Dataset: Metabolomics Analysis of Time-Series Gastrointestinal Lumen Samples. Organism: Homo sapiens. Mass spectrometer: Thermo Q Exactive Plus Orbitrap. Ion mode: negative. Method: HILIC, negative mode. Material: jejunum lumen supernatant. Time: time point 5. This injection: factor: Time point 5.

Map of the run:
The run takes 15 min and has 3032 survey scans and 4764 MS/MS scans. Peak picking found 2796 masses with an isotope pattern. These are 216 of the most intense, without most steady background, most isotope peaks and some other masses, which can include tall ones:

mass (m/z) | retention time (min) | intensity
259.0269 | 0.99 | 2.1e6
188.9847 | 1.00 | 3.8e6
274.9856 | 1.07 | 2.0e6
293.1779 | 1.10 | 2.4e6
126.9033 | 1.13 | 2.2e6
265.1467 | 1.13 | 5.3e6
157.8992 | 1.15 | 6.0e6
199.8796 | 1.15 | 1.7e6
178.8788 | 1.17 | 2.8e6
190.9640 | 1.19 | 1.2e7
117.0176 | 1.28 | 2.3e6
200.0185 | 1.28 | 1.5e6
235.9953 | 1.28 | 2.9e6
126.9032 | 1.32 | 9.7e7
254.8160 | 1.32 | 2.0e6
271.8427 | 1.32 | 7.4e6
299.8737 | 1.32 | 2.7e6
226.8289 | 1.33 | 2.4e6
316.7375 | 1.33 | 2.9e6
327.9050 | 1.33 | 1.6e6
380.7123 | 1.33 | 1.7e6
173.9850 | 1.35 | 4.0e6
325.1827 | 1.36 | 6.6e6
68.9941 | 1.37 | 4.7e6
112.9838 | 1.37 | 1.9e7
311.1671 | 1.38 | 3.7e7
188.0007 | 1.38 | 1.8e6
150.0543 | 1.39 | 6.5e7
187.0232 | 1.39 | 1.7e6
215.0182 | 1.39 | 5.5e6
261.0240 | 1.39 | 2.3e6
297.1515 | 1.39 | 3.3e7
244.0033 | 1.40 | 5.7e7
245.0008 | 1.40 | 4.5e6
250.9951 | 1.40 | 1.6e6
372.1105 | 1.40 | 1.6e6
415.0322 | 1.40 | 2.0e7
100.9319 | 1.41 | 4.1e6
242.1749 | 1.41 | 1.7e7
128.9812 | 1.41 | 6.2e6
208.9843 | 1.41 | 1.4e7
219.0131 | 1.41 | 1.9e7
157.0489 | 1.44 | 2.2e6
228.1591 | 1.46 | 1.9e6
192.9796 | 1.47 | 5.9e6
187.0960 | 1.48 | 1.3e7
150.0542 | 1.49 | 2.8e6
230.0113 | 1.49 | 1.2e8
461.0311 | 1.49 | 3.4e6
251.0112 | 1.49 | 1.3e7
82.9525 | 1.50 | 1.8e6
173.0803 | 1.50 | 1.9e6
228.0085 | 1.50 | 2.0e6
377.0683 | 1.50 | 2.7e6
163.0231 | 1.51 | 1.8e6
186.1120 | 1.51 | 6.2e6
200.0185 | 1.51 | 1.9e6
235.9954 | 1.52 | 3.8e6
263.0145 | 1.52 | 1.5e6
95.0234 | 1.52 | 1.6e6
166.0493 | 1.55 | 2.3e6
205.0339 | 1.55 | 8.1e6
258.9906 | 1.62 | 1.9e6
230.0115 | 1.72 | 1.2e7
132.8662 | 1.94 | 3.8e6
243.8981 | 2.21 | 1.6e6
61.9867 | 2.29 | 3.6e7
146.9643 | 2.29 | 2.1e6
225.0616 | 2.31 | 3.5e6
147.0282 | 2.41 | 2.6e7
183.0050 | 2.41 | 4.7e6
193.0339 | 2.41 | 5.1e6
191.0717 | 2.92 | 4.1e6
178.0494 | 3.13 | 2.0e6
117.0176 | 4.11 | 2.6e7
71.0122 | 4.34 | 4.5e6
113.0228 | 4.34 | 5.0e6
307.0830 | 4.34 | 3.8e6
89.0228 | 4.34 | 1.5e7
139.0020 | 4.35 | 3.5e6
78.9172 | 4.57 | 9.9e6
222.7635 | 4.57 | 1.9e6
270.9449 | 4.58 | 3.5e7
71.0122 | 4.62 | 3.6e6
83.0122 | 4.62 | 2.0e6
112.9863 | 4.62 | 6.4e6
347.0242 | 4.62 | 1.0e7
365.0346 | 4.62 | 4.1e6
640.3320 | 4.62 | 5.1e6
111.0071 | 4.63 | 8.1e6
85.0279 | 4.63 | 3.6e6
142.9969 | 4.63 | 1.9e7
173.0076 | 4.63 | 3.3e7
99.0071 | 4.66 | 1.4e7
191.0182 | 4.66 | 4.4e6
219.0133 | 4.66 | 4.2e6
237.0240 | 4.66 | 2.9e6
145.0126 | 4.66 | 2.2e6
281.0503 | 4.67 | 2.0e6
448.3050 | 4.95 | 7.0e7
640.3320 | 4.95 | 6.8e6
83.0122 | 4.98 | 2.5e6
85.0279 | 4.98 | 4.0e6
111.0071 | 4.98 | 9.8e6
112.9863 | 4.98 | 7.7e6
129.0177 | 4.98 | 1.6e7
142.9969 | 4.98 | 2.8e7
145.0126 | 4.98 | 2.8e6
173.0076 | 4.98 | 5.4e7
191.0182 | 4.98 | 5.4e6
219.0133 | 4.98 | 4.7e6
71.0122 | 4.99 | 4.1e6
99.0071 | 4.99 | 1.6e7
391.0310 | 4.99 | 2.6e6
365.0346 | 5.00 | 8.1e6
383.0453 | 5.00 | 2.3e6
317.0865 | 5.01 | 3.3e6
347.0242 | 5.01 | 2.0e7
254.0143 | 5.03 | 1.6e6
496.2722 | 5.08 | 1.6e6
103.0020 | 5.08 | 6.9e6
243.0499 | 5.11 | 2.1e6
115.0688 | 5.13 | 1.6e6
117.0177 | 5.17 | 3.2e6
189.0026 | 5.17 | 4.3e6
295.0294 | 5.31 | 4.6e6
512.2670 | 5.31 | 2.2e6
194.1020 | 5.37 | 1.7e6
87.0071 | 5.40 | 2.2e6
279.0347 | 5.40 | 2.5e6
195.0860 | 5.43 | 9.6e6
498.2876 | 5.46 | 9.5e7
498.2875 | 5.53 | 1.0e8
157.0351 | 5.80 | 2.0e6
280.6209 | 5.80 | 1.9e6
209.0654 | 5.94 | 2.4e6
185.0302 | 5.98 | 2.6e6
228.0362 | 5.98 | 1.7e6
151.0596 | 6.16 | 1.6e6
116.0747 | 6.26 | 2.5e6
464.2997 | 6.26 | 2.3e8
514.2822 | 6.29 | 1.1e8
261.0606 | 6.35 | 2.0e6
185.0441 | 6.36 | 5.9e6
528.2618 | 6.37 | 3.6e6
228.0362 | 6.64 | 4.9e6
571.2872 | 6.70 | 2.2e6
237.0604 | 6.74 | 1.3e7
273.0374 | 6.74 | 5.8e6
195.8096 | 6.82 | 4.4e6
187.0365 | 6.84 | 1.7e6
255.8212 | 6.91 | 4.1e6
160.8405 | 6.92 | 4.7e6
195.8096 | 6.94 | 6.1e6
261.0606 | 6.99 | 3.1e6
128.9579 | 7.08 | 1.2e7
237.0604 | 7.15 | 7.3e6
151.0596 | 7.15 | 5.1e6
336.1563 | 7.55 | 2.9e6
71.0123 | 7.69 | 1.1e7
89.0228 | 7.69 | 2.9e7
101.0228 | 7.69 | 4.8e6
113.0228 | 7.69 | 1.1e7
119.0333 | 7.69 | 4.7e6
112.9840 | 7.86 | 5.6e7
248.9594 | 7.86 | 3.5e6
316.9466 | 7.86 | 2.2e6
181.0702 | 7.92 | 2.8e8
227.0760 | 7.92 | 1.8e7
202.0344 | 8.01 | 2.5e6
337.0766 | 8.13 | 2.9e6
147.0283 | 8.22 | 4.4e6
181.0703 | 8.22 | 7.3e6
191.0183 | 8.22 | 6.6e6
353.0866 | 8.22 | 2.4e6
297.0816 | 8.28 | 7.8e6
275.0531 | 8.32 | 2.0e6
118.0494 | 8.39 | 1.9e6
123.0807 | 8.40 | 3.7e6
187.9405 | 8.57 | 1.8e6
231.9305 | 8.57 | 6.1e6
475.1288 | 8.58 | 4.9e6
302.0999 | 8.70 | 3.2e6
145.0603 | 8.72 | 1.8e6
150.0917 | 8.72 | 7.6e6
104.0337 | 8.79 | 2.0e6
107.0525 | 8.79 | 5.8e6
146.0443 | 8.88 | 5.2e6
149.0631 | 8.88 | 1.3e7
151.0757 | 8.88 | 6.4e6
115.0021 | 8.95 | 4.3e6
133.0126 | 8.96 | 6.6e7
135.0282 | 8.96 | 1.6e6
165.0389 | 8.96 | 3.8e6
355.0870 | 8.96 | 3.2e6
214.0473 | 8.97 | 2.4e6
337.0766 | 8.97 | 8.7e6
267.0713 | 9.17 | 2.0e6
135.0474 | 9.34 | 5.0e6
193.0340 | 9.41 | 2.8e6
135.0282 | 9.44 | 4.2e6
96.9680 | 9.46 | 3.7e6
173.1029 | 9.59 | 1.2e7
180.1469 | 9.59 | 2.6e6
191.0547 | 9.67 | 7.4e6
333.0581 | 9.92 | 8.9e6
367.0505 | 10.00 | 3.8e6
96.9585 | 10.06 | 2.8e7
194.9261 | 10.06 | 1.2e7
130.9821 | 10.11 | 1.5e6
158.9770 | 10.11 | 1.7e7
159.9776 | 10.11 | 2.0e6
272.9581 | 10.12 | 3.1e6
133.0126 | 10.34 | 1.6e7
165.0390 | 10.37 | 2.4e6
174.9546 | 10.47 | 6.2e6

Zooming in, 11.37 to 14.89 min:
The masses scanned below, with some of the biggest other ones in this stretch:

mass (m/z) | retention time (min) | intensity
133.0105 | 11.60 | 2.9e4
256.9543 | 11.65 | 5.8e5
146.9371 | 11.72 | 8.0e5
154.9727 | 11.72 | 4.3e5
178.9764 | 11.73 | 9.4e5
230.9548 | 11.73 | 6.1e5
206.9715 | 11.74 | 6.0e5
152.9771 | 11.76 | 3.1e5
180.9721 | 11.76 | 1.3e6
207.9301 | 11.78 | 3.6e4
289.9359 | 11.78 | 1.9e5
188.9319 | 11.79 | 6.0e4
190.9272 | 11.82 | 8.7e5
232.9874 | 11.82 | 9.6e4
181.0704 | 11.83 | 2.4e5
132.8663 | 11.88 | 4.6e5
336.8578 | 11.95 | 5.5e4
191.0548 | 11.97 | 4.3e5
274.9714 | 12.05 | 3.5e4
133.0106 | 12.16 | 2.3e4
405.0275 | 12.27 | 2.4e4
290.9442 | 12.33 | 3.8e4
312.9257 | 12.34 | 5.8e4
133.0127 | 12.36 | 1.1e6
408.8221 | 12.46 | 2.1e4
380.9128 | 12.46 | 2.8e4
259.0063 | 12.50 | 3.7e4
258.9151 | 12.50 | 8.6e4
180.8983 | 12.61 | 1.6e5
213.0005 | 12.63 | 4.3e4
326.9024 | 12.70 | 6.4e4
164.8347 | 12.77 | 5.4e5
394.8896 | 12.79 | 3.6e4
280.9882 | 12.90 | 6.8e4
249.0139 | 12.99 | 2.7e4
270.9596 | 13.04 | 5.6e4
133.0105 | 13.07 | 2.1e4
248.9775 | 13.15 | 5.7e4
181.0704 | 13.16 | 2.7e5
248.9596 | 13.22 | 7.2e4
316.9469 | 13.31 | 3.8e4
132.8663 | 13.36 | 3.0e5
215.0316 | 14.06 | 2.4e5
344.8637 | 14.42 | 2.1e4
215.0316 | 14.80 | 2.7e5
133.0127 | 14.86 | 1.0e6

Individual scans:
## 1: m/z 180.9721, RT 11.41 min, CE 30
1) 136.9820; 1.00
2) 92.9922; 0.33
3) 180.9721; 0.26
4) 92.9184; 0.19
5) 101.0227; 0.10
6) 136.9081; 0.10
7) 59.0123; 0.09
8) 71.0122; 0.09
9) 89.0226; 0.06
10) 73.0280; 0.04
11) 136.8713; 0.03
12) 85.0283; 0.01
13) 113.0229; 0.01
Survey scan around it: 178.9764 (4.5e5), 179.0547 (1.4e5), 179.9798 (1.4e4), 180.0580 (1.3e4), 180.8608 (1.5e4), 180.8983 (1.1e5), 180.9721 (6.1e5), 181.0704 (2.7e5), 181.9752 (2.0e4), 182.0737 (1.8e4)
Likely inorganic or metal-containing ion.

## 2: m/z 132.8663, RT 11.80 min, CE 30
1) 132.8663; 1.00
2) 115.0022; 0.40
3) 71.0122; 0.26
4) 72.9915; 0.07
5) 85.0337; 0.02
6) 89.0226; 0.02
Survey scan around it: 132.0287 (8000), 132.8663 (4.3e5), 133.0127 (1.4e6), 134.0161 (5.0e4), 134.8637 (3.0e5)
Unassigned. The spectrum may be mixed.

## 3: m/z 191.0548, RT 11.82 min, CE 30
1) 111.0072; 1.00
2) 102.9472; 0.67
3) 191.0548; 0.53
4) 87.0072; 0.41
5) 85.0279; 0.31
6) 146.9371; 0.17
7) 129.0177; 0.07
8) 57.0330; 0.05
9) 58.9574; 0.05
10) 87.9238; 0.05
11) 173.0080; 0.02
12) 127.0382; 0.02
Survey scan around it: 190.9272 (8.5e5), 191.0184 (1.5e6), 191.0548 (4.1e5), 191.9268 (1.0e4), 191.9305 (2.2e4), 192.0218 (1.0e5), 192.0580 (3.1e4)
Tentatively Quinic acid, O=C(O)C1(O)CC(O)C(O)C(O)C1 (C7H12O6, [M-H]-). Class: Organooxygen compounds. The spectrum may be mixed.
Peak formulas, by exact mass: m/z 191.0548 C7H11O6- precursor; m/z 129.0177 C5H5O4- loss of C2H6O2; m/z 111.0072 C5H3O3-; m/z 87.0072 C3H3O3-; m/z 85.0279 C4H5O2-; m/z 57.0330 C3H5O-
Candidates for C7H12O6 [M-H]-, with the chance of each: Quinic acid, O=C(O)C1(O)CC(O)C(O)C(O)C1, p=0.54; 2,4,5-trihydroxy-6-methyloxane-2-carboxylic acid, CC1OC(O)(C(=O)O)CC(O)C1O, p=0.05; not listed, p=0.41

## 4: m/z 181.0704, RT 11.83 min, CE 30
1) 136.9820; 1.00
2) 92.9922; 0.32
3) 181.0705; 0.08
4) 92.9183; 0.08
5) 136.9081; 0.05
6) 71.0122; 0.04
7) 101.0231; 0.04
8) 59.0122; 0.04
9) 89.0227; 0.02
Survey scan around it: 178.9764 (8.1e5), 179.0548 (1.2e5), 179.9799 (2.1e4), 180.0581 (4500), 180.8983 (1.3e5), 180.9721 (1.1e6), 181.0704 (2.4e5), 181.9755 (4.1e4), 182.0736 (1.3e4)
Composition C6H13O6-; not identified further. Much of the strong signal is not assigned to this ion. The spectrum may be mixed.

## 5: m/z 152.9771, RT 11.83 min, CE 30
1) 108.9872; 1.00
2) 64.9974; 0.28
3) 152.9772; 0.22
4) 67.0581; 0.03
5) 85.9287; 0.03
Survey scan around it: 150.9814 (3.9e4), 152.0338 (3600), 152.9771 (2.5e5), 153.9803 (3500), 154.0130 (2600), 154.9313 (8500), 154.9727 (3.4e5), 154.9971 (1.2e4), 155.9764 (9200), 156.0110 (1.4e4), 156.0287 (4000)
Likely inorganic or metal-containing ion. This scan alone may not settle the call.

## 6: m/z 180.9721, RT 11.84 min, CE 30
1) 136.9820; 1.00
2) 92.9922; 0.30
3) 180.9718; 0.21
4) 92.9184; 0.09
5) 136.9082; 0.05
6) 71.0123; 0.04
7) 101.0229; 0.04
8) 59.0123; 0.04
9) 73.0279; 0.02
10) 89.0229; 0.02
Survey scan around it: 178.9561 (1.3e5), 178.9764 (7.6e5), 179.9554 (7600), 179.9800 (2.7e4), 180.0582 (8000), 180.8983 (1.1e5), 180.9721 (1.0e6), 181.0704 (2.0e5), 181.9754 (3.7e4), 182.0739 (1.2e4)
Likely inorganic or metal-containing ion.

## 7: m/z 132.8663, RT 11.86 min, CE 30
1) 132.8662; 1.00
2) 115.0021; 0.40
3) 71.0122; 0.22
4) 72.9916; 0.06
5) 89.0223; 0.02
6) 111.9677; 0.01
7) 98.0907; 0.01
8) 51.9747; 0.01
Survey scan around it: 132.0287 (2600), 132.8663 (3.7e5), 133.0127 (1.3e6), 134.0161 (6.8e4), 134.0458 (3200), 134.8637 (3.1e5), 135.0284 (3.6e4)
Not annotated. The spectrum may be mixed.

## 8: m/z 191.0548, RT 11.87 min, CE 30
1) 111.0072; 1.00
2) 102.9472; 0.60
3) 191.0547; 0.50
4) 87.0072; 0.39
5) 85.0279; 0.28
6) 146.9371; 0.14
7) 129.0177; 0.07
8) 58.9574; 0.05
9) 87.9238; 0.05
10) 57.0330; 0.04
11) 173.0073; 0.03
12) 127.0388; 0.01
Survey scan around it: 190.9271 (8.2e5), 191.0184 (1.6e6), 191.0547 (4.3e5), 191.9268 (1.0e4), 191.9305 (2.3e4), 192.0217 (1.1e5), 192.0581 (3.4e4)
Tentatively Quinic acid, O=C(O)C1(O)CC(O)C(O)C(O)C1 (C7H12O6, [M-H]-). Class: Organooxygen compounds. The spectrum may be mixed.
Peak formulas, by exact mass: m/z 191.0547 C7H11O6- precursor; m/z 129.0177 C5H5O4- loss of C2H6O2; m/z 111.0072 C5H3O3-; m/z 87.0072 C3H3O3-; m/z 85.0279 C4H5O2-; m/z 57.0330 C3H5O-
Candidates for C7H12O6 [M-H]-, with the chance of each: Quinic acid, O=C(O)C1(O)CC(O)C(O)C(O)C1, p=0.54; 2,4,5-trihydroxy-6-methyloxane-2-carboxylic acid, CC1OC(O)(C(=O)O)CC(O)C1O, p=0.05; not listed, p=0.41

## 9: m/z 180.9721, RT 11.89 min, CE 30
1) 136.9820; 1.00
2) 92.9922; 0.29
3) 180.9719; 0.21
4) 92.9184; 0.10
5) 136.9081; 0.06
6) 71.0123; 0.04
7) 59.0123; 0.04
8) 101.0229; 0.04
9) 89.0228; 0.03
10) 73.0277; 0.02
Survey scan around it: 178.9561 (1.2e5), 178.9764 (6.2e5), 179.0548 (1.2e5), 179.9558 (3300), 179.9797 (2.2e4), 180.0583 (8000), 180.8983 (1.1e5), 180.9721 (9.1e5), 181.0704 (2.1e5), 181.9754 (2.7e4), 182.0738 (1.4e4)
Likely inorganic or metal-containing ion.

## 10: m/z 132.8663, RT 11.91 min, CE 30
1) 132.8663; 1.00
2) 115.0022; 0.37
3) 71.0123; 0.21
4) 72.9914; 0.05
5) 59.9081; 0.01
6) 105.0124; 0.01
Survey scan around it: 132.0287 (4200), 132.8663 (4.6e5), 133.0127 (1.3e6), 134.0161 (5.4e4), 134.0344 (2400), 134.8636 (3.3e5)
No annotation. The spectrum may be mixed.

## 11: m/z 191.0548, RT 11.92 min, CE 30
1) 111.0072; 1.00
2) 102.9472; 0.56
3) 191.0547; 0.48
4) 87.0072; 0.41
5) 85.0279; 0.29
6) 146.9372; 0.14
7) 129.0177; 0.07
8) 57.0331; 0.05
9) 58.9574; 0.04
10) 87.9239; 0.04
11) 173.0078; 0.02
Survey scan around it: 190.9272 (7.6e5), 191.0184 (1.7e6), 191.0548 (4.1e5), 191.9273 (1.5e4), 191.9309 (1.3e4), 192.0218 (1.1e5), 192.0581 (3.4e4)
Tentatively Quinic acid, O=C(O)C1(O)CC(O)C(O)C(O)C1 (C7H12O6, [M-H]-). Class: Organooxygen compounds. The spectrum may be mixed.
Peak formulas, by exact mass: m/z 191.0547 C7H11O6- precursor; m/z 129.0177 C5H5O4- loss of C2H6O2; m/z 111.0072 C5H3O3-; m/z 87.0072 C3H3O3-; m/z 85.0279 C4H5O2-; m/z 57.0331 C3H5O-
Candidates for C7H12O6 [M-H]-, with the chance of each: Quinic acid, O=C(O)C1(O)CC(O)C(O)C(O)C1, p=0.53; 2,4,5-trihydroxy-6-methyloxane-2-carboxylic acid, CC1OC(O)(C(=O)O)CC(O)C1O, p=0.05; not listed, p=0.42

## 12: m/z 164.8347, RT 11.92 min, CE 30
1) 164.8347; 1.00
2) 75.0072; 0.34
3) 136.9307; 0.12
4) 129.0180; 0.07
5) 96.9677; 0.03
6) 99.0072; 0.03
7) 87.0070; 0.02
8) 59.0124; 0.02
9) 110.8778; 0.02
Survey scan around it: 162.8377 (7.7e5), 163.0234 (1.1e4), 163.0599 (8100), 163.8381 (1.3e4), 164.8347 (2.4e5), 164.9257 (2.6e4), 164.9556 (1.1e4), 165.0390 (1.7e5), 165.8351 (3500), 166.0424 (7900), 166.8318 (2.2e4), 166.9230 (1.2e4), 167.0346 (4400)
Likely inorganic or metal-containing ion.

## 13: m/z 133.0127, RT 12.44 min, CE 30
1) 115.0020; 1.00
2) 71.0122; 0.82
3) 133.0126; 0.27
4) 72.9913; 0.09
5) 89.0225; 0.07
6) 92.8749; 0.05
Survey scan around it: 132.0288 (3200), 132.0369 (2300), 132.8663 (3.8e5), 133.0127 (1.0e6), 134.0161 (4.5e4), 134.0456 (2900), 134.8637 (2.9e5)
Likely Malic acid, O=C(O)CC(O)C(=O)O or a close isomer (C4H6O5, [M-H]-).
Peak formulas, by exact mass: m/z 133.0126 C4H5O5- precursor; m/z 115.0020 C4H3O4- loss of H2O; m/z 89.0225 C3H5O3- loss of CO2; m/z 72.9913 C2HO3- loss of C2H4O2; m/z 71.0122 C3H3O2- loss of CH2O3
Candidates for C4H6O5 [M-H]-, with the chance of each: Malic acid, O=C(O)CC(O)C(=O)O, p=0.42; 2,3-dihydroxy-4-oxobutanoic acid, O=CC(O)C(O)C(=O)O, p=0.09; 2,4,4-trihydroxybut-3-enoic acid, O=C(O)C(O)C=C(O)O, p=0.08; 3,4,4-trihydroxybut-2-enoic acid, O=C(O)C=C(O)C(O)O, p=0.04; not listed, p=0.37

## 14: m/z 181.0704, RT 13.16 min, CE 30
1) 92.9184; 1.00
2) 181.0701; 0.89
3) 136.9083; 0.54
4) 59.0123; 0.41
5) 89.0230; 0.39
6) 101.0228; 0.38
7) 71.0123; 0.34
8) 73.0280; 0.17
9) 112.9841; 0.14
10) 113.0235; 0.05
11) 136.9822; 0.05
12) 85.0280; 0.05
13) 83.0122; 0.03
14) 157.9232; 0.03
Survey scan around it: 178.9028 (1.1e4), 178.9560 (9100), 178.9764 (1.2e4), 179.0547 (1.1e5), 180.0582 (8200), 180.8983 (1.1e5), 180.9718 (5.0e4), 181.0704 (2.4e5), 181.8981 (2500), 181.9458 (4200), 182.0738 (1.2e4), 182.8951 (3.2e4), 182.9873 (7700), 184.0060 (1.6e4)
Composition C6H13O6-; not identified further. Class: Organooxygen compounds.
Peak formulas, by exact mass: m/z 181.0701 C6H13O6- precursor; m/z 113.0235 C5H5O3-; m/z 101.0228 C4H5O3-; m/z 89.0230 C3H5O3- loss of C3H8O3; m/z 85.0280 C4H5O2-; m/z 73.0280 C3H5O2-; m/z 71.0123 C3H3O2-; m/z 59.0123 C2H3O2-

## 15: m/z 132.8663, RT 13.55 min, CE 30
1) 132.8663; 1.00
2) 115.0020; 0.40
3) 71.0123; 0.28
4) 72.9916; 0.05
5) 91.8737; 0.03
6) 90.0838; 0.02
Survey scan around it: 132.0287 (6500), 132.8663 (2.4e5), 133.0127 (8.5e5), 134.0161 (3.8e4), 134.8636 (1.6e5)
Not annotated. The spectrum may be mixed.

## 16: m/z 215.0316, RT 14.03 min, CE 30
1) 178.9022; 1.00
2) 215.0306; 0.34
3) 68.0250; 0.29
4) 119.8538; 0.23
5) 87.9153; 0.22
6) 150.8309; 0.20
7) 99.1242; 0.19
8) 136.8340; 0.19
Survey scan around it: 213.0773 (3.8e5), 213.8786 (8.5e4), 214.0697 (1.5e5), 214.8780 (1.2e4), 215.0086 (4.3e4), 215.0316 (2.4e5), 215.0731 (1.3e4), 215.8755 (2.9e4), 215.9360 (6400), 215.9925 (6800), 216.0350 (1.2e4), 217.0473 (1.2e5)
Likely inorganic or metal-containing ion.

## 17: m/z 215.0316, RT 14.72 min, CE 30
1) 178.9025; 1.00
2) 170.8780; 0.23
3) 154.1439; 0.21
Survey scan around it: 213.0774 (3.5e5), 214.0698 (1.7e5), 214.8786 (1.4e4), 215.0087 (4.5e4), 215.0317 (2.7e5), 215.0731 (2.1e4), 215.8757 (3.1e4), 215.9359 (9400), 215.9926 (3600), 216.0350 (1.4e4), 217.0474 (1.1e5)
Ion formula probably C5H12O7P-.

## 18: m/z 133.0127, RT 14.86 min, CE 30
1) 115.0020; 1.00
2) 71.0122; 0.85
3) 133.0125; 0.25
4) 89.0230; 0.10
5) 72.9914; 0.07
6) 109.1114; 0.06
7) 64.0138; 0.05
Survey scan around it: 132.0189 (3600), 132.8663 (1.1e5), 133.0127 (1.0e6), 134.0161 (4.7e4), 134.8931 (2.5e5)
Likely Malic acid, O=C(O)CC(O)C(=O)O or a close isomer (C4H6O5, [M-H]-).
Peak formulas, by exact mass: m/z 133.0125 C4H5O5- precursor; m/z 115.0020 C4H3O4- loss of H2O; m/z 89.0230 C3H5O3- loss of CO2; m/z 72.9914 C2HO3- loss of C2H4O2; m/z 71.0122 C3H3O2- loss of CH2O3
Candidates for C4H6O5 [M-H]-, with the chance of each: Malic acid, O=C(O)CC(O)C(=O)O, p=0.42; 2,3-dihydroxy-4-oxobutanoic acid, O=CC(O)C(O)C(=O)O, p=0.09; 2,4,4-trihydroxybut-3-enoic acid, O=C(O)C(O)C=C(O)O, p=0.08; 3,4,4-trihydroxybut-2-enoic acid, O=C(O)C=C(O)C(O)O, p=0.04; not listed, p=0.37

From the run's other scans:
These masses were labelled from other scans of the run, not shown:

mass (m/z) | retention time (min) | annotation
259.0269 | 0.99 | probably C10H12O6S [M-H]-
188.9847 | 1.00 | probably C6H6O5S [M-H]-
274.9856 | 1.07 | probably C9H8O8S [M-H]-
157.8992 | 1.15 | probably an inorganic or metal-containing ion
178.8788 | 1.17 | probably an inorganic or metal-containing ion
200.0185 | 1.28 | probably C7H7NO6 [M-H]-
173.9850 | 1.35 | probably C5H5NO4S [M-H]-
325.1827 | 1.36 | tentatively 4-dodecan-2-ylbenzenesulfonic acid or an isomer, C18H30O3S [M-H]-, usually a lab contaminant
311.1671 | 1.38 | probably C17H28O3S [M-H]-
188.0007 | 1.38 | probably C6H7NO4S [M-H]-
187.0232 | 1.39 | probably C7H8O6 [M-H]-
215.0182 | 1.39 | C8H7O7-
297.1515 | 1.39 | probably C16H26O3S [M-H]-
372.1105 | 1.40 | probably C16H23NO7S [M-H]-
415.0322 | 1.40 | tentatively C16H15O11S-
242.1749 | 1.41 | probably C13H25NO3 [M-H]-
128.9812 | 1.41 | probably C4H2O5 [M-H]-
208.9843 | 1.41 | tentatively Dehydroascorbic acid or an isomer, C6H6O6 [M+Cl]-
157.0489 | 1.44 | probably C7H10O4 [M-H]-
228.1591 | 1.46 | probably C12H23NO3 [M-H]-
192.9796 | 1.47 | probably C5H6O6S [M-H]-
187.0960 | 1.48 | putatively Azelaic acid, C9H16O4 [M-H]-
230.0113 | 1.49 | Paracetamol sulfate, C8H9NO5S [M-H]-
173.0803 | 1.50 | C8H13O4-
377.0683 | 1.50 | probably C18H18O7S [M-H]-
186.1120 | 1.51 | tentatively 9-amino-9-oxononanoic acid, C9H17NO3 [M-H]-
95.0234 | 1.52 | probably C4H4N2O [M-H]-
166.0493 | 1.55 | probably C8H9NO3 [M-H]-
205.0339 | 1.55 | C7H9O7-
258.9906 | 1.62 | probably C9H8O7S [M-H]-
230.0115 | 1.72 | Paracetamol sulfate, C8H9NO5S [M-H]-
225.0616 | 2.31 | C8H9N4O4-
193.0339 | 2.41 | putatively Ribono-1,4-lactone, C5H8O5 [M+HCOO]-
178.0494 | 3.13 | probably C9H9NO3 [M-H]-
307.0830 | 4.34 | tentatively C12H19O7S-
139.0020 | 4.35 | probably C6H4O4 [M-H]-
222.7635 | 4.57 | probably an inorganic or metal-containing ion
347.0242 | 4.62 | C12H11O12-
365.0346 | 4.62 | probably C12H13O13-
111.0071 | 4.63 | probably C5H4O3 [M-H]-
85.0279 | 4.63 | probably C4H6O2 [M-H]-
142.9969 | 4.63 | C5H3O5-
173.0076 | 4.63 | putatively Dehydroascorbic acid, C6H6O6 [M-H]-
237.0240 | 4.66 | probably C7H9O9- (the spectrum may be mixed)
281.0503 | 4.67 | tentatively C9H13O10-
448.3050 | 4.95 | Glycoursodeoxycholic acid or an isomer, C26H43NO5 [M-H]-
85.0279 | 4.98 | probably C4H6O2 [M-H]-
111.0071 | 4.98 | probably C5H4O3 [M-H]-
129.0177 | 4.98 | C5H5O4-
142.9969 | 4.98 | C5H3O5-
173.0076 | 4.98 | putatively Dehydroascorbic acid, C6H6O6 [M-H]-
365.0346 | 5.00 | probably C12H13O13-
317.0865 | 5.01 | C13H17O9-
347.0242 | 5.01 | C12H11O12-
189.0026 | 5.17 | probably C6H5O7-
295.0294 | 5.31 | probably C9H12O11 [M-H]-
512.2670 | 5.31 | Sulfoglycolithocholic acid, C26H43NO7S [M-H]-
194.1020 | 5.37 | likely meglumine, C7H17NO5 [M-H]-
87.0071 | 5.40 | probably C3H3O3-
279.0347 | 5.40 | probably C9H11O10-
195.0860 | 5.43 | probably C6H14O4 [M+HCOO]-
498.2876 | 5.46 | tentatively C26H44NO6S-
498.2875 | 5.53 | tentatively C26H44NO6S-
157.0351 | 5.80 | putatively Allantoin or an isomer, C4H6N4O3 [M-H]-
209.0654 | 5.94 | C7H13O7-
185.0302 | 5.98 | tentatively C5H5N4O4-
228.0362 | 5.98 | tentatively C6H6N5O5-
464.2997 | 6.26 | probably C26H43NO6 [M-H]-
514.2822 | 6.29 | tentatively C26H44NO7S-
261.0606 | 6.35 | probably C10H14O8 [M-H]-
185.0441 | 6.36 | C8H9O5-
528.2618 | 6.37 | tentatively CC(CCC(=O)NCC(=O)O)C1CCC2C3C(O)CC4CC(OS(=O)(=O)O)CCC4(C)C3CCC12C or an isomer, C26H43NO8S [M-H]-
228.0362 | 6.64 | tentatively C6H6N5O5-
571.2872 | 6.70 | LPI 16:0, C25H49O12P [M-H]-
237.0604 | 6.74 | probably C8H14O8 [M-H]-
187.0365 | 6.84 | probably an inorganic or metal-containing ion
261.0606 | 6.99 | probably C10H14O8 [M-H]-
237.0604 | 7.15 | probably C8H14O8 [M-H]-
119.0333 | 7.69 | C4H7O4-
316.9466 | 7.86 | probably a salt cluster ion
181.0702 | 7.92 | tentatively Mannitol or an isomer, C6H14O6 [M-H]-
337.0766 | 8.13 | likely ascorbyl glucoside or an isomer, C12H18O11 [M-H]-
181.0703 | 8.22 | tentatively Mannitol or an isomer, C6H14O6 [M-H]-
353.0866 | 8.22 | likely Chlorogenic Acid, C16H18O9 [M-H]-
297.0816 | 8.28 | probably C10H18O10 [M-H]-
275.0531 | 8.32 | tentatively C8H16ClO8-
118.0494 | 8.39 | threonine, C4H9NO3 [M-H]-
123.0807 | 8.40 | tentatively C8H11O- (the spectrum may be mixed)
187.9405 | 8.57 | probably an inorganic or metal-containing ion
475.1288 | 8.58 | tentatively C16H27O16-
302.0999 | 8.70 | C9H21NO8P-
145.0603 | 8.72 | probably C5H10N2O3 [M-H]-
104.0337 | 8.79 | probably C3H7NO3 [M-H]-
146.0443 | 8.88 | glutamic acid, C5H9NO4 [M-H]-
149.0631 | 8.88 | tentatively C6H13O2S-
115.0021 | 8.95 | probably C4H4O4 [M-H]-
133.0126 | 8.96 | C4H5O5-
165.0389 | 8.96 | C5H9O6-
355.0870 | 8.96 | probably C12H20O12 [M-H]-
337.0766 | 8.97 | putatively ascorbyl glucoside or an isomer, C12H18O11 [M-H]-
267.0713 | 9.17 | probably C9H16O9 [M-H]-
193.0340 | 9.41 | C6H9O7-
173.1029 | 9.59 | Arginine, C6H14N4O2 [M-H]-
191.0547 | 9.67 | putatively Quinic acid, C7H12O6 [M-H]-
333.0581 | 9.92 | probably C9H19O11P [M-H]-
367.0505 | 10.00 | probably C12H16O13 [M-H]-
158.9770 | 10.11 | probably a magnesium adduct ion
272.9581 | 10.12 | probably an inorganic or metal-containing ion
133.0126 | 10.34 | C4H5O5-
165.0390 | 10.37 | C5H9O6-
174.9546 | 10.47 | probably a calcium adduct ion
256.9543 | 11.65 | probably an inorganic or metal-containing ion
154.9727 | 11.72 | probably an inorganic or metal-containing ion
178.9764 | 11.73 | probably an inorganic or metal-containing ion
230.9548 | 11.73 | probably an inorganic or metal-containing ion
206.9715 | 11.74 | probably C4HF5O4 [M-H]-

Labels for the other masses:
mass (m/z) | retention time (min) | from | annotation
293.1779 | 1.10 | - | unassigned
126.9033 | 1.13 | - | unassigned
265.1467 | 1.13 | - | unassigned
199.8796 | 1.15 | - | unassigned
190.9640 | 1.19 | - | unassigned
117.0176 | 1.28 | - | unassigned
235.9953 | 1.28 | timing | probably [M+Cl]- of the molecule that gives 200.0185 (C7H7NO6)
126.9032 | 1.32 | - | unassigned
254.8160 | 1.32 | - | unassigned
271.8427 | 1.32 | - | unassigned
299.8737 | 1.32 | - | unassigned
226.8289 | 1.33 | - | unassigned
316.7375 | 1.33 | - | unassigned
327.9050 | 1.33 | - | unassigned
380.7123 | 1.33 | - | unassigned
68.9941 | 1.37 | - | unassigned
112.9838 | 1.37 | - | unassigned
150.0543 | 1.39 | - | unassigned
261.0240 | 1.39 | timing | probably [M+HCOO]- of the molecule that gives 215.0182 (C8H8O7)
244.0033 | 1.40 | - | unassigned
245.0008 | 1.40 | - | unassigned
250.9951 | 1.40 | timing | probably [M+Cl]- of the molecule that gives 215.0182 (C8H8O7)
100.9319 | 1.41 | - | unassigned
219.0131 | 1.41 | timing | probably [M+HCOO]- of the molecule that gives 208.9843 (tentatively Dehydroascorbic acid or an isomer)
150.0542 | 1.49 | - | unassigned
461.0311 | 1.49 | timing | probably [2M-H]- of the molecule that gives 230.0113 (Paracetamol sulfate)
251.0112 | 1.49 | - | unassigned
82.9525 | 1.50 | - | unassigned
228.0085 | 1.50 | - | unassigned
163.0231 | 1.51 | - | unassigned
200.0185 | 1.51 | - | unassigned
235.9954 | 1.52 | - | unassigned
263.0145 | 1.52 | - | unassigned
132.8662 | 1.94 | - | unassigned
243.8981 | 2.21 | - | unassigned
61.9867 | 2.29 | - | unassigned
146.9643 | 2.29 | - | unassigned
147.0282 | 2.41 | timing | probably [M-H]- of the molecule that gives 193.0339 (putatively Ribono-1,4-lactone)
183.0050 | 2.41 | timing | probably [M+Cl]- of the molecule that gives 193.0339 (putatively Ribono-1,4-lactone)
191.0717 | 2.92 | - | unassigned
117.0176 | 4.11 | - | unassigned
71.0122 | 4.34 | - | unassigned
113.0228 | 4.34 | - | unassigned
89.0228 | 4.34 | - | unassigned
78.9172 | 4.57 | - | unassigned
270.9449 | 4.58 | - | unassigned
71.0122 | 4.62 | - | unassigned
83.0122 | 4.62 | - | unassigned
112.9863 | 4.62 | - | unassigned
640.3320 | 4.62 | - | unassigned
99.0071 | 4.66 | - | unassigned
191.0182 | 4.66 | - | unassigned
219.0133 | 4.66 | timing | probably [M+HCOO]- of the molecule that gives 173.0076 (putatively Dehydroascorbic acid)
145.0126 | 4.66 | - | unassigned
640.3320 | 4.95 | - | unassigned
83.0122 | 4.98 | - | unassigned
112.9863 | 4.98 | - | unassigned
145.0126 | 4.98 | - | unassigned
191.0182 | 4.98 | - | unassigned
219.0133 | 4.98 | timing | probably [M+HCOO]- of the molecule that gives 173.0076 (putatively Dehydroascorbic acid)
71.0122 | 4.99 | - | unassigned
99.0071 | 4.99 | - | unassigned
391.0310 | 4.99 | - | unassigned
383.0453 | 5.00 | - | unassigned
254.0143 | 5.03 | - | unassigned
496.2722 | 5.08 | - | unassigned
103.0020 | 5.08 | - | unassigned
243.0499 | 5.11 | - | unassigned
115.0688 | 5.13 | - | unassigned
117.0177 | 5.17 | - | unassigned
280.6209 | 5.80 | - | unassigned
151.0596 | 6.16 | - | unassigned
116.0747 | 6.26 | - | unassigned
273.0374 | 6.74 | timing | probably [M+Cl]- of the molecule that gives 237.0604 (C8H14O8)
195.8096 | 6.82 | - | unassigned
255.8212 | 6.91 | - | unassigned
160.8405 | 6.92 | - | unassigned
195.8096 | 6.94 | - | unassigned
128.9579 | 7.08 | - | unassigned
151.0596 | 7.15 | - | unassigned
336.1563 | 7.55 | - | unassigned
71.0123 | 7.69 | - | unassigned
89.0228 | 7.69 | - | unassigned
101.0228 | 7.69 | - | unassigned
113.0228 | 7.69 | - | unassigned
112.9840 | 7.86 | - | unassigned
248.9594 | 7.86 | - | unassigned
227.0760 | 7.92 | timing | probably [M+HCOO]- of the molecule that gives 181.0702 (tentatively Mannitol or an isomer)
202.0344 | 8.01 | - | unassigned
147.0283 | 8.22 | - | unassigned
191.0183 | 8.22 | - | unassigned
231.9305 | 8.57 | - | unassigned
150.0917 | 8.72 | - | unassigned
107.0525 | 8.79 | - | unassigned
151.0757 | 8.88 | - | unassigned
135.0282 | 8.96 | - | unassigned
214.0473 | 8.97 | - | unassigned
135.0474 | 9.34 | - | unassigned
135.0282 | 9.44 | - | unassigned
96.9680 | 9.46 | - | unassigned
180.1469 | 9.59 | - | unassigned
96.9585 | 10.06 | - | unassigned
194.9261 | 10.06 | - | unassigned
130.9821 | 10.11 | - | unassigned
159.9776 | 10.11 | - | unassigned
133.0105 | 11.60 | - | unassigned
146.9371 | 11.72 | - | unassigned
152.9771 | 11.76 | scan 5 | probably an inorganic or metal-containing ion
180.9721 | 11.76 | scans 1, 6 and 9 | probably an inorganic or metal-containing ion
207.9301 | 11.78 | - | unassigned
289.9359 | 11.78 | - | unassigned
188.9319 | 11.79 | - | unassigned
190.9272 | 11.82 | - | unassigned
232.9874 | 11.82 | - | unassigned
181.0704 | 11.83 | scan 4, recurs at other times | probably C6H13O6- (the spectrum may be mixed) (perhaps background, or a peak's tail)
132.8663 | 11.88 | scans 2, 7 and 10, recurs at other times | unassigned (perhaps background, or a peak's tail)
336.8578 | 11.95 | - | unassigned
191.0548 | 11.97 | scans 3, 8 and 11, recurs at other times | tentatively Quinic acid, C7H12O6 [M-H]- (the spectrum may be mixed) (perhaps background, or a peak's tail)
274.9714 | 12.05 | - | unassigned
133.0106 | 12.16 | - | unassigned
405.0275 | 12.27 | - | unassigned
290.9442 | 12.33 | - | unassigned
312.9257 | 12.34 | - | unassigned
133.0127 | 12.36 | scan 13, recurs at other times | likely Malic acid or an isomer, C4H6O5 [M-H]- (perhaps background, or a peak's tail)
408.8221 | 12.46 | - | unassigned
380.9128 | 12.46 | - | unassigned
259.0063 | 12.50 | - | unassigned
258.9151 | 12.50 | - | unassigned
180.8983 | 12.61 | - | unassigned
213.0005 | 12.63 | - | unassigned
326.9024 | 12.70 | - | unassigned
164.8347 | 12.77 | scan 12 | probably an inorganic or metal-containing ion
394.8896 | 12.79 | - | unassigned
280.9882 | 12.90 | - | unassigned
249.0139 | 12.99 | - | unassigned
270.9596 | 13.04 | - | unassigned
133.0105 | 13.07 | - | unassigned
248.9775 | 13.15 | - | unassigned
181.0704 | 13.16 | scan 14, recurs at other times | C6H13O6- (perhaps background, or a peak's tail)
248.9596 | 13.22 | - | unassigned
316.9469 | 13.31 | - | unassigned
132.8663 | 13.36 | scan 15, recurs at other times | unassigned (perhaps background, or a peak's tail)
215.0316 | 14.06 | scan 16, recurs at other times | probably an inorganic or metal-containing ion (perhaps background, or a peak's tail)
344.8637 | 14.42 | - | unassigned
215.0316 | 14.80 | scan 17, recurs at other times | tentatively C5H12O7P- (perhaps background, or a peak's tail)
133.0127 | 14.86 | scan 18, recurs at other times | likely Malic acid or an isomer, C4H6O5 [M-H]- (perhaps background, or a peak's tail)

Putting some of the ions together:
- At 1.28 min, 2 masses probably come from one molecule, C7H7NO6: 200.0185 [M-H]- and 235.9953 [M+Cl]-.
- At 1.39 min, 3 masses probably come from one molecule, C8H8O7: 215.0182 [M-H]-, 261.0240 [M+HCOO]- and 250.9951 [M+Cl]-.
- At 1.41 min, 2 masses probably come from one molecule, tentatively Dehydroascorbic acid or an isomer (C6H6O6): 208.9843 [M+Cl]- and 219.0131 [M+HCOO]-.
- At 1.49 min, 2 masses probably come from one molecule, Paracetamol sulfate (C8H9NO5S): 230.0113 [M-H]- and 461.0311 [2M-H]-.
- At 2.41 min, 3 masses probably come from one molecule, putatively Ribono-1,4-lactone (C5H8O5): 193.0339 [M+HCOO]-, 147.0282 [M-H]- and 183.0050 [M+Cl]-.
- At 4.63 min, 2 masses probably come from one molecule, putatively Dehydroascorbic acid (C6H6O6): 173.0076 [M-H]- and 219.0133 [M+HCOO]-.
- At 4.98 min, 2 masses probably come from one molecule, putatively Dehydroascorbic acid (C6H6O6): 173.0076 [M-H]- and 219.0133 [M+HCOO]-.
- At 6.74 min, 2 masses probably come from one molecule, C8H14O8: 237.0604 [M-H]- and 273.0374 [M+Cl]-.
- At 7.92 min, 2 masses probably come from one molecule, tentatively Mannitol or an isomer (C6H14O6): 181.0702 [M-H]- and 227.0760 [M+HCOO]-.